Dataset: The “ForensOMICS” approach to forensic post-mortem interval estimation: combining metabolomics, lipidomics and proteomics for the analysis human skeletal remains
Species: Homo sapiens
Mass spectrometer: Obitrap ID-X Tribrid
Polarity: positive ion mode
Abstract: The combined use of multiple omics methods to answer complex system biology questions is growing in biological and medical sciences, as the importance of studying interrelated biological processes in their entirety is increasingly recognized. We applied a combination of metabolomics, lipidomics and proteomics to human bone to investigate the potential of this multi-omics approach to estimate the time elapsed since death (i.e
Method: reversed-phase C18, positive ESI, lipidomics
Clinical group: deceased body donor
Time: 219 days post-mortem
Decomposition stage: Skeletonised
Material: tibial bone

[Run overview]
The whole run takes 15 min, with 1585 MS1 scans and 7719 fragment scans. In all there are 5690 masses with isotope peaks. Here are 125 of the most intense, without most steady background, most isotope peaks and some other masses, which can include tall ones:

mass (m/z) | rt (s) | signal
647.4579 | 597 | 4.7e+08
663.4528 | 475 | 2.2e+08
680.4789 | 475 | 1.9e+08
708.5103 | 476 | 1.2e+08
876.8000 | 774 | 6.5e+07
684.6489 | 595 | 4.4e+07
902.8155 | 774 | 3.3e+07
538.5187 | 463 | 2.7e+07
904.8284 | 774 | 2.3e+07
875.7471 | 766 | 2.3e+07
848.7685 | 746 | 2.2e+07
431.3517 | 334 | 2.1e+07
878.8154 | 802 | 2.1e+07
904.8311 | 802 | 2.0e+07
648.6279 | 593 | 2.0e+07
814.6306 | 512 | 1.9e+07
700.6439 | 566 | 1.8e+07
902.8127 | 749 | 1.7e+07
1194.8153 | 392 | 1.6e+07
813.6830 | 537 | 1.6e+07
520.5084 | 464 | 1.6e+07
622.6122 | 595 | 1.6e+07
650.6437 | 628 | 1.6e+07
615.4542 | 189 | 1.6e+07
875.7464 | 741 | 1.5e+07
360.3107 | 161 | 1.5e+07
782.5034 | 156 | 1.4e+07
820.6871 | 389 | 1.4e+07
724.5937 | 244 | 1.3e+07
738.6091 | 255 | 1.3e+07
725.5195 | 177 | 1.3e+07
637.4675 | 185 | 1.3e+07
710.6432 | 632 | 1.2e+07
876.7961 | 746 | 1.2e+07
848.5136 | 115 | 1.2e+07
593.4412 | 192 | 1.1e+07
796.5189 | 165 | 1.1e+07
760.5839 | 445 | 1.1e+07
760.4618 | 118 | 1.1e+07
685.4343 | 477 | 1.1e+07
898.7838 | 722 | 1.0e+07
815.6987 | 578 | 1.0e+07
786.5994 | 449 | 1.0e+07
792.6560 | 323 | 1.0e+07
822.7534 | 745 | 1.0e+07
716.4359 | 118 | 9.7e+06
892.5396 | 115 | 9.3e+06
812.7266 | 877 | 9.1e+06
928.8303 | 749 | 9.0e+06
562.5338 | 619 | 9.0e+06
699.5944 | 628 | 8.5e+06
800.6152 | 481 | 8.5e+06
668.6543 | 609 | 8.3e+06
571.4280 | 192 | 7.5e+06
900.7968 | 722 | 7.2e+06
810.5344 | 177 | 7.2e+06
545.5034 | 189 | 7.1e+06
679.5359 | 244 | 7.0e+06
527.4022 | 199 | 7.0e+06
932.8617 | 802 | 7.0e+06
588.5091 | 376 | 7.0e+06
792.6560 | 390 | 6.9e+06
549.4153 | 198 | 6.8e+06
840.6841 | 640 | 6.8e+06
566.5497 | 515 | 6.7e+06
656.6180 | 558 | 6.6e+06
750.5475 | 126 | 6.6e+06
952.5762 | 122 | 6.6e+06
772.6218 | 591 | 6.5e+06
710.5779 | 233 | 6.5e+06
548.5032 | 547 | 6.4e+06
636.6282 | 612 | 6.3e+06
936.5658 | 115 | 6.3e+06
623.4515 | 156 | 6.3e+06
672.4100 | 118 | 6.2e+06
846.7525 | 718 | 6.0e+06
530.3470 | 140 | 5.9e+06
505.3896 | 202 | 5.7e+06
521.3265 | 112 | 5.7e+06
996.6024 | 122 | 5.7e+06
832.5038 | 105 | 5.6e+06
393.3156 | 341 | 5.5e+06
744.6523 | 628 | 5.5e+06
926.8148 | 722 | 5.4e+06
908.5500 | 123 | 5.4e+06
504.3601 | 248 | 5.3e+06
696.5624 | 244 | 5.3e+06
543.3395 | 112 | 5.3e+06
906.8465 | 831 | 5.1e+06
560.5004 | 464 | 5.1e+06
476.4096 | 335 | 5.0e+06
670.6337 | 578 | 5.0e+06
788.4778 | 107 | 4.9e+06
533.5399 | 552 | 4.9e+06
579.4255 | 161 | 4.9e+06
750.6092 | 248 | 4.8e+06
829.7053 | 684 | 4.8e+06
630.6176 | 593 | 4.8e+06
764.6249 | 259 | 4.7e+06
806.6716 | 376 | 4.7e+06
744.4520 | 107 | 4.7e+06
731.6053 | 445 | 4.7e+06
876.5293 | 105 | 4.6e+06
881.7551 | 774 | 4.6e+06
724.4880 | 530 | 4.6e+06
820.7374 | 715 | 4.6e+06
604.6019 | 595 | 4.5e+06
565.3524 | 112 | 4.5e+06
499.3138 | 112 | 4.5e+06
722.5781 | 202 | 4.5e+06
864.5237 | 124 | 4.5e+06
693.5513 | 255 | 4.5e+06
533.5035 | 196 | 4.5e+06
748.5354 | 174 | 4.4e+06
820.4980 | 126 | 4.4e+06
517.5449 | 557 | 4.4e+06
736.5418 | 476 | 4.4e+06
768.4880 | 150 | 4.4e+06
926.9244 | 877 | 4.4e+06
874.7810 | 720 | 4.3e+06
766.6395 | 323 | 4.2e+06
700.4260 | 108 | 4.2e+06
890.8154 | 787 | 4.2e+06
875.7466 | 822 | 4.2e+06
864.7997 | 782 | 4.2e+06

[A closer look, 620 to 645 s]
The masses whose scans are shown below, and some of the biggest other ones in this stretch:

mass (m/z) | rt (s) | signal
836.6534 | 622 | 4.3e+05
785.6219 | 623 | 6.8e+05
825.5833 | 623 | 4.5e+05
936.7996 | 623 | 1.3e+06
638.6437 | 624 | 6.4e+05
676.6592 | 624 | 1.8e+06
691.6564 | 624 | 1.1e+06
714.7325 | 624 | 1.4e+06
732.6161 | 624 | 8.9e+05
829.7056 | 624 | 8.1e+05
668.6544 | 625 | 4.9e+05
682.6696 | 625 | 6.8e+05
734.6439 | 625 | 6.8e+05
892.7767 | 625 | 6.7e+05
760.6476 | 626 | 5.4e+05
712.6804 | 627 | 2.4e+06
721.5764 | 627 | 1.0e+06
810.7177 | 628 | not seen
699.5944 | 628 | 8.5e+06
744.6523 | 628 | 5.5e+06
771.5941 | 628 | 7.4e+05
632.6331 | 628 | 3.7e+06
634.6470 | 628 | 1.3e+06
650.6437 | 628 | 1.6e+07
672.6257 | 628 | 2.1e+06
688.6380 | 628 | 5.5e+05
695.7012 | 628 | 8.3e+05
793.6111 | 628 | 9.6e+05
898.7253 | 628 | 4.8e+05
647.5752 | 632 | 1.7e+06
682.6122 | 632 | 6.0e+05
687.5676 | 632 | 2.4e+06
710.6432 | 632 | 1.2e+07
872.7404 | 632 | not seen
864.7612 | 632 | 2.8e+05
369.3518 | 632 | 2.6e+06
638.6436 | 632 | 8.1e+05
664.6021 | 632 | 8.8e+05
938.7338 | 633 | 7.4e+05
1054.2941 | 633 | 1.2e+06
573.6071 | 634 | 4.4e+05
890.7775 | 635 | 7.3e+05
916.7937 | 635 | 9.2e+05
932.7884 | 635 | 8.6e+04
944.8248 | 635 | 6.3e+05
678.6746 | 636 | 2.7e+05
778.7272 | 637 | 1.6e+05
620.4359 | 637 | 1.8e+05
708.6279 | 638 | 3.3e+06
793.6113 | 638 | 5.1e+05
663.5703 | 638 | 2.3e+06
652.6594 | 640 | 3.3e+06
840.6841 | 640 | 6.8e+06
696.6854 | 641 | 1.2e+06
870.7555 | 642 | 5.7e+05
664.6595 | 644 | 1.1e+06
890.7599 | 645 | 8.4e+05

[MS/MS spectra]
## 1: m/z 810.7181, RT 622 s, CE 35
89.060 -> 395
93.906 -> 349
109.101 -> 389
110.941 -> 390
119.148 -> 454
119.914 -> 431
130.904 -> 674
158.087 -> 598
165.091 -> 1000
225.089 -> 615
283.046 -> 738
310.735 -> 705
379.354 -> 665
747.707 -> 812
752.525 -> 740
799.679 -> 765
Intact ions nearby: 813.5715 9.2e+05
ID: Best ion formula, uncertain: C49H96NO7+. This scan alone may not settle the call.

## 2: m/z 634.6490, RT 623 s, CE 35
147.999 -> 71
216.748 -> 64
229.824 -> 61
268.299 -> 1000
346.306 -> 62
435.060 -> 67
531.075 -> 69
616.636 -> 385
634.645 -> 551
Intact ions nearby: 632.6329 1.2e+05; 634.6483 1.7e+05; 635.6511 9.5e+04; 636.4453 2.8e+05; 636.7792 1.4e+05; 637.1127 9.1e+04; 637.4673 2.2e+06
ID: Best ion formula, uncertain: C42H84NO2+.
Possible structures for C42H83NO2 [M+H]+ (probability):
N-[(2S,3R)-3-hydroxyoctadecan-2-yl]tetracos-15-enamide, CCCCCCCCC=CCCCCCCCCCCCCCC(=O)NC(C)C(O)CCCCCCCCCCCCCCC (12%)
none of these (88%)
Fragment ions:
268.299 C18H38N+
616.636 C42H82NO+ (loss of H2O)
634.645 C42H84NO2+ (precursor)

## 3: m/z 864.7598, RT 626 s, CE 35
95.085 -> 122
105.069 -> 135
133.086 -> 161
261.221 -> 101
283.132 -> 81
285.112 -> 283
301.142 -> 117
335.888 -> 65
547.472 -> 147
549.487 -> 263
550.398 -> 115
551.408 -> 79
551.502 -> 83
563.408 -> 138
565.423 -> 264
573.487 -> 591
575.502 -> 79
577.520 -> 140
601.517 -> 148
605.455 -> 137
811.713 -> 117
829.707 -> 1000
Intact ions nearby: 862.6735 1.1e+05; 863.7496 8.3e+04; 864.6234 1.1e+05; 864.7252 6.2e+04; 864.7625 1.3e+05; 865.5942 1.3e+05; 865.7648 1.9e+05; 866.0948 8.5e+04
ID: Fragments with one fitting formula: 105.069 C8H9+, 95.085 C7H11+. The spectrum may be mixed.

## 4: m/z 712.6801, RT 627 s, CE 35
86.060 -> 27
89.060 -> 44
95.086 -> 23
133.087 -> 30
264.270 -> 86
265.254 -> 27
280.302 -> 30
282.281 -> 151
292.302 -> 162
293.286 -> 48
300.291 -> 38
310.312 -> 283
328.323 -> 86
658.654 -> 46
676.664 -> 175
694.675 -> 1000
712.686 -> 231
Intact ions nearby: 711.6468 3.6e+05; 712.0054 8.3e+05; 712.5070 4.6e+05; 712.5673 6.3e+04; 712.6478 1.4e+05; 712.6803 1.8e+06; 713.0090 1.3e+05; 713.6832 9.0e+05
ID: The ion is C44H90NO5+. This scan alone may not settle the call.

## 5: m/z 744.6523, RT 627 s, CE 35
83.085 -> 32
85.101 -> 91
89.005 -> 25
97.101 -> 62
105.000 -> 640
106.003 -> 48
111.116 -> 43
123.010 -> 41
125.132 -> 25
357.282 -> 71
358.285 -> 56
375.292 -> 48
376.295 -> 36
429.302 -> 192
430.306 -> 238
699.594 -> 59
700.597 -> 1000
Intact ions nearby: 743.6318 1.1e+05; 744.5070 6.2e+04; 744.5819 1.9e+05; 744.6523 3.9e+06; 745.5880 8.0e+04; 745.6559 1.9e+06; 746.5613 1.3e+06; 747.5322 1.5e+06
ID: Fragments with one fitting formula: 97.101 C7H13+, 85.101 C6H13+.

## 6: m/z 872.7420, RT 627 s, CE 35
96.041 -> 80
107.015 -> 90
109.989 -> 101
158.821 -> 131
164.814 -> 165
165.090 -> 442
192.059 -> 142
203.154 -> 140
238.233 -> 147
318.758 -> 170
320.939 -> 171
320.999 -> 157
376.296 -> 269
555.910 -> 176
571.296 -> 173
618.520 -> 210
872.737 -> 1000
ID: Best ion formula, uncertain: C55H99O7+. The selected precursor is its M+1 isotope peak.

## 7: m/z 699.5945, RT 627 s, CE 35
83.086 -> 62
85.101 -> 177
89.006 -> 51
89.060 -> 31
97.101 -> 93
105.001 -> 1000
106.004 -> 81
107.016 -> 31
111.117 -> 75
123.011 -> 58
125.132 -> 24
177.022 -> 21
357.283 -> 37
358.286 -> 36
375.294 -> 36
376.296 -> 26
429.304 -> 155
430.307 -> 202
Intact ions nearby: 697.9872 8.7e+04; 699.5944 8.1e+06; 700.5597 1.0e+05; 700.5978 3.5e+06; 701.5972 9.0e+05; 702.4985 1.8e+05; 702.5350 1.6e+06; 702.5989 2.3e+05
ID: Formula candidates: C42H83O5S+ 0.18. Fragments with one fitting formula: 111.117 C8H15+, 97.101 C7H13+, 85.101 C6H13+, 83.086 C6H11+.

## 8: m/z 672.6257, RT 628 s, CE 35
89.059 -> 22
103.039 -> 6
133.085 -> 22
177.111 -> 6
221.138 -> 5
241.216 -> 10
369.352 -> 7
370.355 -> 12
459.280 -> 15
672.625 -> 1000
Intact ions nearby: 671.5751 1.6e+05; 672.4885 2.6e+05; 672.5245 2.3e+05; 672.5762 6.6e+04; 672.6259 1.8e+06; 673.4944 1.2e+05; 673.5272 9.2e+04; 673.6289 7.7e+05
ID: [M+Na]+ of Cer 42:1;O2, C42H83NO3. This ion alone may not settle the call.
Fragment ions:
103.039 C4H7O3+
241.216 C15H29O2+
672.625 C42H83NNaO3+ (precursor)

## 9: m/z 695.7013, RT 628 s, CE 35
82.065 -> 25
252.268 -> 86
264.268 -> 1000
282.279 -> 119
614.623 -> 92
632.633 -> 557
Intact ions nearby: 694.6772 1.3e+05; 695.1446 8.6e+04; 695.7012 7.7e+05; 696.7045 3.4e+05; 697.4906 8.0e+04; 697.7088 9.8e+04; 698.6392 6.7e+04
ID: Ion C44H91N2O3+, likely [M+NH4]+ of C44H87NO3; structure open.
Fragment ions:
252.268 C17H34N+
264.268 C18H34N+
282.279 C18H36NO+
614.623 C42H80NO+
632.633 C42H82NO2+

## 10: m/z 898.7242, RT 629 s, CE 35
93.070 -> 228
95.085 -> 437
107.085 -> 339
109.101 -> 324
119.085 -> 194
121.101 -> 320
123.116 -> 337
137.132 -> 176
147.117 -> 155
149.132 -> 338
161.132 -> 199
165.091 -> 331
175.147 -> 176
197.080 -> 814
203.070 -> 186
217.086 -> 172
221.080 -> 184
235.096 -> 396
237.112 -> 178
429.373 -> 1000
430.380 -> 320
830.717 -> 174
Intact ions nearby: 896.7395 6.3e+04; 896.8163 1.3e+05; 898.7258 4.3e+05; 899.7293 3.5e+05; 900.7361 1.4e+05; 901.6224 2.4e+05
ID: Fragments with one fitting formula: 165.091 C10H13O2+, 161.132 C12H17+, 149.132 C11H17+, 147.117 C11H15+, 137.132 C10H17+, 123.116 C9H15+, 121.101 C9H13+, 119.085 C9H11+, 109.101 C8H13+, 107.085 C8H11+, 95.085 C7H11+, 93.070 C7H9+.

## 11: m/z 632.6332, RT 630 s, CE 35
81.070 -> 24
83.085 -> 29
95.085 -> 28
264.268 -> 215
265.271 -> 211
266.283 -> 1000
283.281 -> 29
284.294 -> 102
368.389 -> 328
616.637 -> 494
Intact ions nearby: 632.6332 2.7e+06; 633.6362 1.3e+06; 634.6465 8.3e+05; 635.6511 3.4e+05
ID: Ion C42H82NO2+, likely [M+H-H2O]+ of C42H83NO3; structure open.
Fragment ions:
264.268 C18H34N+
266.283 C18H36N+
284.294 C18H38NO+
368.389 C24H50NO+

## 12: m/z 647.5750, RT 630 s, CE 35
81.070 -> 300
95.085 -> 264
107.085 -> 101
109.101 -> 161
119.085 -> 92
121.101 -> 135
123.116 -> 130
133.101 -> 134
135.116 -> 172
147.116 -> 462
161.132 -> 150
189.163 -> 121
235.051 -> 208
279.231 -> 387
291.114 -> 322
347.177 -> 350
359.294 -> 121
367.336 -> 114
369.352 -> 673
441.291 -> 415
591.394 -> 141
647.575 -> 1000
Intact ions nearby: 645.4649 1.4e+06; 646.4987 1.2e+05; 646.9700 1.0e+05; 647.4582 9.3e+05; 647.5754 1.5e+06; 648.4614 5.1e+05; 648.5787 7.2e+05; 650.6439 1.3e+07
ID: Likely the lipid CE 18:3 (C45H74O2, [M+H]+).
Fragment ions:
81.070 C6H9+
95.085 C7H11+
107.085 C8H11+
109.101 C8H13+
119.085 C9H11+
121.101 C9H13+
123.116 C9H15+
135.116 C10H15+
147.116 C11H15+
161.132 C12H17+
189.163 C14H21+
279.231 C18H31O2+
359.294 C24H39O2+
367.336 C27H43+
369.352 C27H45+
647.575 C45H75O2+ (precursor)

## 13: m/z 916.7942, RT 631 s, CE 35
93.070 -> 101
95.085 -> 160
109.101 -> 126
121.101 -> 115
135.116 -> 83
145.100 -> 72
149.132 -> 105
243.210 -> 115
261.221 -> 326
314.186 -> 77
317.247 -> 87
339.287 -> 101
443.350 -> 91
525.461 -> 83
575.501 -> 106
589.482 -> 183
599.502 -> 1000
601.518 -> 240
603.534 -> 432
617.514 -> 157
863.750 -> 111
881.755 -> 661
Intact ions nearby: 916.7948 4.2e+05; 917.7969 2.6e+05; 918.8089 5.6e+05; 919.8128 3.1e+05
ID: Level 3: C57H102O7 | [M+NH4]+ | TG 54:4;O or isomer. Only the total of carbons and double bonds is known.
Fragment ions:
121.101 C9H13+
135.116 C10H15+
149.132 C11H17+
243.210 C18H27+
261.221 C18H29O+
317.247 C21H33O2+
339.287 C21H39O3+
589.482 C37H65O5+
599.502 C39H67O4+
601.518 C39H69O4+
603.534 C39H71O4+
881.755 C57H101O6+ (loss of H2O + NH3)

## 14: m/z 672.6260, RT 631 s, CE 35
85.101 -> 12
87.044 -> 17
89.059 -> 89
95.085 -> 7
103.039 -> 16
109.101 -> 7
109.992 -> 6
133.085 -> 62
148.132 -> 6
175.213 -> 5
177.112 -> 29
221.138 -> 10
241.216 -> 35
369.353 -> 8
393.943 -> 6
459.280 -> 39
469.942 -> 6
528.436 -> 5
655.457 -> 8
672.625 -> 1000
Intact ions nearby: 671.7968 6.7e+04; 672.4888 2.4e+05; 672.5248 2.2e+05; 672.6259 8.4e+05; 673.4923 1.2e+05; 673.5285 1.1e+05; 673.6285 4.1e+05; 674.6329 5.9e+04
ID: [M+Na]+ of Cer 42:1;O2, C42H83NO3. This ion alone may not settle the call.
Fragment ions:
85.101 C6H13+
87.044 C4H7O2+
95.085 C7H11+
103.039 C4H7O3+
109.101 C8H13+
148.132 C7H18NO2+
241.216 C15H29O2+
672.625 C42H83NNaO3+ (precursor)

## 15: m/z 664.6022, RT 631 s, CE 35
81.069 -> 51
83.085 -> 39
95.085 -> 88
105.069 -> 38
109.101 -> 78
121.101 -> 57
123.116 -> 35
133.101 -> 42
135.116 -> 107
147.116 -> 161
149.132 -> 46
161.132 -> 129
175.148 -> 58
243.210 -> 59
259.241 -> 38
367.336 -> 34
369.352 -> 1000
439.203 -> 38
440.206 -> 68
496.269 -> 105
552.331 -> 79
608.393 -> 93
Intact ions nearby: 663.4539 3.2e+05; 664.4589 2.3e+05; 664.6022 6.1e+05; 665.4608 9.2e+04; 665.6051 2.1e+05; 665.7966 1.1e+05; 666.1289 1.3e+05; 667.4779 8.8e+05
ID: Appears at about the same time as scan 12, and together they fit one molecule, C45H74O2, as [M+H]+ there and [M+NH4]+ here. cholesteryl ester; CE 18:3; C45H74O2; [M+NH4]+.
Fragment ions:
81.069 C6H9+
95.085 C7H11+
109.101 C8H13+
121.101 C9H13+
135.116 C10H15+
147.116 C11H15+
149.132 C11H17+
161.132 C12H17+
175.148 C13H19+
243.210 C18H27+
369.352 C27H45+

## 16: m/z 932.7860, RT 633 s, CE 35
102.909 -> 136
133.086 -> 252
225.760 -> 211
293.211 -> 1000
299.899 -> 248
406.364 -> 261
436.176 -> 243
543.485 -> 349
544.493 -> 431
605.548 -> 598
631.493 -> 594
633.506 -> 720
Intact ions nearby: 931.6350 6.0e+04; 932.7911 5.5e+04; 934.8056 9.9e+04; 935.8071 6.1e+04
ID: The ion is C57H106NO8+. Class: Glycerolipids.
Fragment ions:
293.211 C18H29O3+
544.493 C32H66NO5+
605.548 C39H73O4+
631.493 C39H67O6+
633.506 C39H69O6+

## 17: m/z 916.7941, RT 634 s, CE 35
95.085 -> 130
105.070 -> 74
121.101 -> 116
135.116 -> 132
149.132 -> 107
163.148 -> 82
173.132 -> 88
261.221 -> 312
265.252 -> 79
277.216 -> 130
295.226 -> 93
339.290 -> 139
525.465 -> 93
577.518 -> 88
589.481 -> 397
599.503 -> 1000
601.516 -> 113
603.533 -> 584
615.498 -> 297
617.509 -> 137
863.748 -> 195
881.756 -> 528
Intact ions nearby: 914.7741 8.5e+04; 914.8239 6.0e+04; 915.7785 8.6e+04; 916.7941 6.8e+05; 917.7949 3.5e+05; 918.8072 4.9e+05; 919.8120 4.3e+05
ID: Tentative: TG 54:4;O (C57H102O7, [M+NH4]+). Sum composition; the individual chains are not resolved. Belongs to triacylglycerol.
Fragment ions:
121.101 C9H13+
135.116 C10H15+
149.132 C11H17+
163.148 C12H19+
261.221 C18H29O+
265.252 C18H33O+
339.290 C24H37N+•
589.481 C37H65O5+
599.503 C39H67O4+
601.516 C39H69O4+
603.533 C39H71O4+
863.748 C57H99O5+ (loss of 2 H2O + NH3)
881.756 C57H101O6+ (loss of H2O + NH3)

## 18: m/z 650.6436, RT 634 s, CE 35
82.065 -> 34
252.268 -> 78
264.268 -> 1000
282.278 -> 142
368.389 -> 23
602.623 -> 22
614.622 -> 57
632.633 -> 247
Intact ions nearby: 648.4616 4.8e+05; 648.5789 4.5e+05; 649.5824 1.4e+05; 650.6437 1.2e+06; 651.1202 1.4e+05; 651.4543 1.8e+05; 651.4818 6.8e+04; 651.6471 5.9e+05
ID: Elutes with scan 8, and together they fit one molecule, C42H83NO3, as [M+Na]+ there and [M+H]+ here. Fragments are those of a ceramide. Mass fits Cer 18:1;O2/24:0, C42H83NO3, as [M+H]+. Double-bond positions are not determined.
Fragment ions:
252.268 C17H34N+
264.268 C18H34N+
282.278 C18H36NO+
614.622 C42H80NO+ (loss of 2 H2O)
632.633 C42H82NO2+ (loss of H2O)

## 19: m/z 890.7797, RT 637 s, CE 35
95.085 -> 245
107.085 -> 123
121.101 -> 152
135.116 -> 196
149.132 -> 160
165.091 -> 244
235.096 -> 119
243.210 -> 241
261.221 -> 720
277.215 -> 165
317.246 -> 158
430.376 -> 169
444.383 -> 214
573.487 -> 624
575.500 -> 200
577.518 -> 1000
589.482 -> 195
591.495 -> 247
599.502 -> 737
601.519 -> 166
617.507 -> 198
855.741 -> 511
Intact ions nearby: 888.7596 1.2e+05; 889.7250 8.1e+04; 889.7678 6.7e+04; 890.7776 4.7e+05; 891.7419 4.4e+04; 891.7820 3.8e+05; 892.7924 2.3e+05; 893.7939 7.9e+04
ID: The ion is C55H104NO7+.
Fragment ions:
95.085 C7H11+
107.085 C8H11+
121.101 C9H13+
135.116 C10H15+
149.132 C11H17+
165.091 C10H13O2+
235.096 C13H15O4+
243.210 C18H27+
261.221 C18H29O+
277.215 C18H29O2+
317.246 C21H33O2+
444.383 C29H50NO2+
573.487 C37H65O4+
575.500 C37H67O4+
577.518 C37H69O4+
589.482 C37H65O5+
591.495 C37H67O5+
601.519 C39H69O4+
855.741 C55H99O6+ (loss of H2O + NH3)

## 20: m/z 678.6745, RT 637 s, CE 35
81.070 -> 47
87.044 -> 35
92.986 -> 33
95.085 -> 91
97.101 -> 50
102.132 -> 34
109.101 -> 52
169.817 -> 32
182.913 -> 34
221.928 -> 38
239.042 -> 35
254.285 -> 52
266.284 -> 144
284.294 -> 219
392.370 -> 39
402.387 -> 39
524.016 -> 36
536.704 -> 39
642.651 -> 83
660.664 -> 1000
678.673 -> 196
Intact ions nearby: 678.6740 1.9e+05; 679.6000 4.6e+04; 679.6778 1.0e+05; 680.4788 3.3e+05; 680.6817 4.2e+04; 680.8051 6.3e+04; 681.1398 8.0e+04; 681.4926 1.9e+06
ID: The ion is C44H88NO3+. Class: Sphingolipids.
Fragment ions:
81.070 C6H9+
95.085 C7H11+
97.101 C7H13+
109.101 C8H13+
266.284 C18H36N+
284.294 C18H38NO+
642.651 C44H84NO+ (loss of 2 H2O)
660.664 C44H86NO2+ (loss of H2O)
678.673 C44H88NO3+ (precursor)

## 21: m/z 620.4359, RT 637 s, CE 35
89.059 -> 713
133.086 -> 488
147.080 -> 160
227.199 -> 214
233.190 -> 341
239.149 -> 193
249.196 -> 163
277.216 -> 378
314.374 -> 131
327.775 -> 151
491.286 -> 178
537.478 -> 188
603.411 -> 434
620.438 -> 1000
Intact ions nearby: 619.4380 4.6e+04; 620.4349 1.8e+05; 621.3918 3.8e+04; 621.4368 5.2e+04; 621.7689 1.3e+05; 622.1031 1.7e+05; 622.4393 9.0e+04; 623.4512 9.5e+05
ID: Ion C32H62NO10+, likely [M+NH4]+ of C32H58O10; structure open.
Possible structures for C32H58O10 [M+NH4]+ (probability):
Igepal CA, CC(C)(C)CC(C)(C)c1ccc(OCCOCCOCCOCCOCCOCCOCCOCCOCCO)cc1 (29%)
CCCCCCCCc1ccc(OCCOCCOCCOCCOCCOCCOCCOCCOCCO)cc1 (17%)
CCCCCCCCc1ccccc1OCCOCCOCCOCCOCCOCCOCCOCCOCCO (3%)
none of these (51%)
Fragment ions:
89.059 C4H9O2+
147.080 C10H11O+
227.199 C14H27O2+
233.190 C16H25O+
239.149 C10H23O6+
277.216 C18H29O2+
620.438 C32H62NO10+ (precursor)

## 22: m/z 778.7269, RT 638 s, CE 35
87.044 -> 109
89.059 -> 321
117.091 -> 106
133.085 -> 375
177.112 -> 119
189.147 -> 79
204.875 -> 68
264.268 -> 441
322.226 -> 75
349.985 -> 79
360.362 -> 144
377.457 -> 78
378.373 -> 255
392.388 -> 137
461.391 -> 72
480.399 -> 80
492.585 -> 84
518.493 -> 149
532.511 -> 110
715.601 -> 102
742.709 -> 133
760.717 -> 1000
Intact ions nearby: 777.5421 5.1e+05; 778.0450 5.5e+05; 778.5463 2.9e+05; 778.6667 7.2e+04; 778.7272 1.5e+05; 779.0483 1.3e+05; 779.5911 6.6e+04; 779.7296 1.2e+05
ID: Ion C49H96NO5+, likely [M+H]+ of C49H95NO5; structure open. The spectrum may be mixed.
Fragment ions:
87.044 C4H7O2+
117.091 C6H13O2+
189.147 C10H21O3+
264.268 C18H34N+
360.362 C25H46N+
392.388 C26H50NO+
518.493 C34H64NO2+
760.717 C49H94NO4+ (loss of H2O)

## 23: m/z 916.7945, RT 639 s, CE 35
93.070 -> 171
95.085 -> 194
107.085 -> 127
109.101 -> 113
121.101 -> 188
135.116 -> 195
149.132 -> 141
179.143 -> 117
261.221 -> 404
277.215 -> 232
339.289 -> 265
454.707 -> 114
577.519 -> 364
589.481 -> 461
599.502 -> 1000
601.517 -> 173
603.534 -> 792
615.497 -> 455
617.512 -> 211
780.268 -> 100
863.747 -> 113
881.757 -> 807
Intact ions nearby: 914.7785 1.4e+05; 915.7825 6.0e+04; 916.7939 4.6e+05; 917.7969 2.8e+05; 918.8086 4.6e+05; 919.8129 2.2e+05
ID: Best ion formula, uncertain: C57H106NO7+.
Fragment ions:
93.070 C7H9+
95.085 C7H11+
107.085 C8H11+
109.101 C8H13+
121.101 C9H13+
135.116 C10H15+
149.132 C11H17+
179.143 C12H19O+
261.221 C18H29O+
277.215 C18H29O2+
339.289 C21H39O3+
577.519 C37H69O4+
589.481 C37H65O5+
599.502 C39H67O4+
601.517 C39H69O4+
603.534 C39H71O4+
615.497 C39H67O5+
617.512 C39H69O5+
863.747 C57H99O5+ (loss of 2 H2O + NH3)
881.757 C57H101O6+ (loss of H2O + NH3)

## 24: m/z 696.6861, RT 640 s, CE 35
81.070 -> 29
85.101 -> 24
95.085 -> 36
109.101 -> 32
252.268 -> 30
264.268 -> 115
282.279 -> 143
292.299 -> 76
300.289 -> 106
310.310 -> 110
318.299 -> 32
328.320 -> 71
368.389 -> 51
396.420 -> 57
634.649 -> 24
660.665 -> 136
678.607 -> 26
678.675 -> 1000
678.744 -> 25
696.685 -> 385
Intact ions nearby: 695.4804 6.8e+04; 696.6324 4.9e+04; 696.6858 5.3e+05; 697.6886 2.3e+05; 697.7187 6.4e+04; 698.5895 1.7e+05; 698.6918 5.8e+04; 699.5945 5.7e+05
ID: Ion C44H90NO4+, likely [M+H]+ of C44H89NO4; structure open. Class: Sphingolipids.
Fragment ions:
264.268 C18H34N+
282.279 C18H36NO+
292.299 C20H38N+
300.289 C18H38NO2+
310.310 C20H40NO+
328.320 C20H42NO2+
368.389 C24H50NO+
396.420 C26H54NO+
660.665 C44H86NO2+ (loss of 2 H2O)
678.675 C44H88NO3+ (loss of H2O)
696.685 C44H90NO4+ (precursor)

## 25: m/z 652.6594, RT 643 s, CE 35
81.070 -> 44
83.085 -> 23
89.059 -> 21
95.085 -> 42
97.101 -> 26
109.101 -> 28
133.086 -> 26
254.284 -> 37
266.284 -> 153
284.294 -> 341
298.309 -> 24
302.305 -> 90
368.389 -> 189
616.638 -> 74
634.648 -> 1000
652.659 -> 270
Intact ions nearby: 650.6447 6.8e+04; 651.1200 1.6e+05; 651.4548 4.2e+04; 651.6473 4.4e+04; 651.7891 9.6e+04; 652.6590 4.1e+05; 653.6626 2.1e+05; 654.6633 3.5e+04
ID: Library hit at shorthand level: Cer 42:0;O2 | C42H85NO3 | [M+H]+. Only the total of carbons and double bonds is known.
Fragment ions:
95.085 C7H11+
97.101 C7H13+
109.101 C8H13+
254.284 C17H36N+
266.284 C18H36N+
284.294 C18H38NO+
302.305 C18H40NO2+
368.389 C24H50NO+
616.638 C42H82NO+ (loss of 2 H2O)
634.648 C42H84NO2+ (loss of H2O)
652.659 C42H86NO3+ (precursor)

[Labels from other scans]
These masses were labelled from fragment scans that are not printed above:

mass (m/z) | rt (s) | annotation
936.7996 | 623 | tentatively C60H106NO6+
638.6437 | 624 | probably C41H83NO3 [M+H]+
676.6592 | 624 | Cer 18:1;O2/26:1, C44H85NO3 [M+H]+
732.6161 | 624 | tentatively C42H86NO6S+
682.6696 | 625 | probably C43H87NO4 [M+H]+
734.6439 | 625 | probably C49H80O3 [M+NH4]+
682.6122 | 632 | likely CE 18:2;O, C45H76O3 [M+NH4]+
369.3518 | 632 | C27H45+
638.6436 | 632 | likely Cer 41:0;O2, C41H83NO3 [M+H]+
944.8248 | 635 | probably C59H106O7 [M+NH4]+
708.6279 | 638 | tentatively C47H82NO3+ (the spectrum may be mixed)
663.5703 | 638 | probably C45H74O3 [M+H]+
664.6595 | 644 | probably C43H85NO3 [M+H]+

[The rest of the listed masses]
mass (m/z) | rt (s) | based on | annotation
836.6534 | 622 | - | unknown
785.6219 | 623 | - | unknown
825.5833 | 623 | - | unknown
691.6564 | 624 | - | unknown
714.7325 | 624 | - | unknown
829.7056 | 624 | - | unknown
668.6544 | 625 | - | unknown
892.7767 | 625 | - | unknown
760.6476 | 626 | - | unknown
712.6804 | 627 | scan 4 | probably C44H90NO5+
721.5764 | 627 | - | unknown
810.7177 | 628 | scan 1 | tentatively C49H96NO7+ (not in the survey scan, so doubtful)
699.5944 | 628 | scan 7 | unknown
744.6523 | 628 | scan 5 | unknown
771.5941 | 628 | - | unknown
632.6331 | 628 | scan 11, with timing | probably [M+H-H2O]+ of the molecule that gives 650.6437 (Cer 18:1;O2/24:0)
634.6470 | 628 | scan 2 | tentatively C42H84NO2+
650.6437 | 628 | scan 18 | Cer 18:1;O2/24:0, C42H83NO3 [M+H]+
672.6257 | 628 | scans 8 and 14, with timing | probably [M+Na]+ of the molecule that gives 650.6437 (Cer 18:1;O2/24:0)
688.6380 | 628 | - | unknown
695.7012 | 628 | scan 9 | probably C44H87NO3 [M+NH4]+
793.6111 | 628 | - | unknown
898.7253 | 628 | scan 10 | unknown
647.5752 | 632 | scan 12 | likely CE 18:3, C45H74O2 [M+H]+
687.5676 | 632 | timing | probably [M+Na]+ of the molecule that gives 682.6122 (likely CE 18:2;O)
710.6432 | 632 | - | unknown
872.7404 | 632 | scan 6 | perhaps an isotope peak of C55H99O7+ (not in the survey scan, so doubtful)
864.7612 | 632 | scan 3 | unknown
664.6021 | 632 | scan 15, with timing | probably [M+NH4]+ of the molecule that gives 647.5752 (likely CE 18:3)
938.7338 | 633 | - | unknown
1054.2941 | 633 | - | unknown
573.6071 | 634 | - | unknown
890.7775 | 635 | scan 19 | C55H104NO7+
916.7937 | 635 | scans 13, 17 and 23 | tentatively TG 54:4;O or an isomer, C57H102O7 [M+NH4]+
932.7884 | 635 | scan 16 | C57H106NO8+
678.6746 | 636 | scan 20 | C44H88NO3+
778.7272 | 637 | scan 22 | probably C49H95NO5 [M+H]+ (the spectrum may be mixed)
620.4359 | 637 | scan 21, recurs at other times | probably C32H58O10 [M+NH4]+ (perhaps background, or a peak's tail)
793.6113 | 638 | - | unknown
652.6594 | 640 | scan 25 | putatively Cer 42:0;O2, C42H85NO3 [M+H]+
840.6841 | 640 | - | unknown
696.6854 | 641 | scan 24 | probably C44H89NO4 [M+H]+
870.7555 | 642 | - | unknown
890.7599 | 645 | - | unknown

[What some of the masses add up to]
- At 628 s, 3 masses probably come from one molecule, Cer 18:1;O2/24:0 (C42H83NO3): 650.6437 [M+H]+, 672.6257 [M+Na]+ and 632.6331 [M+H-H2O]+.
- At 632 s, 2 masses probably come from one molecule, likely CE 18:3 (C45H74O2): 647.5752 [M+H]+ and 664.6021 [M+NH4]+.
- At 632 s, 2 masses probably come from one molecule, likely CE 18:2;O (C45H76O3): 682.6122 [M+NH4]+ and 687.5676 [M+Na]+.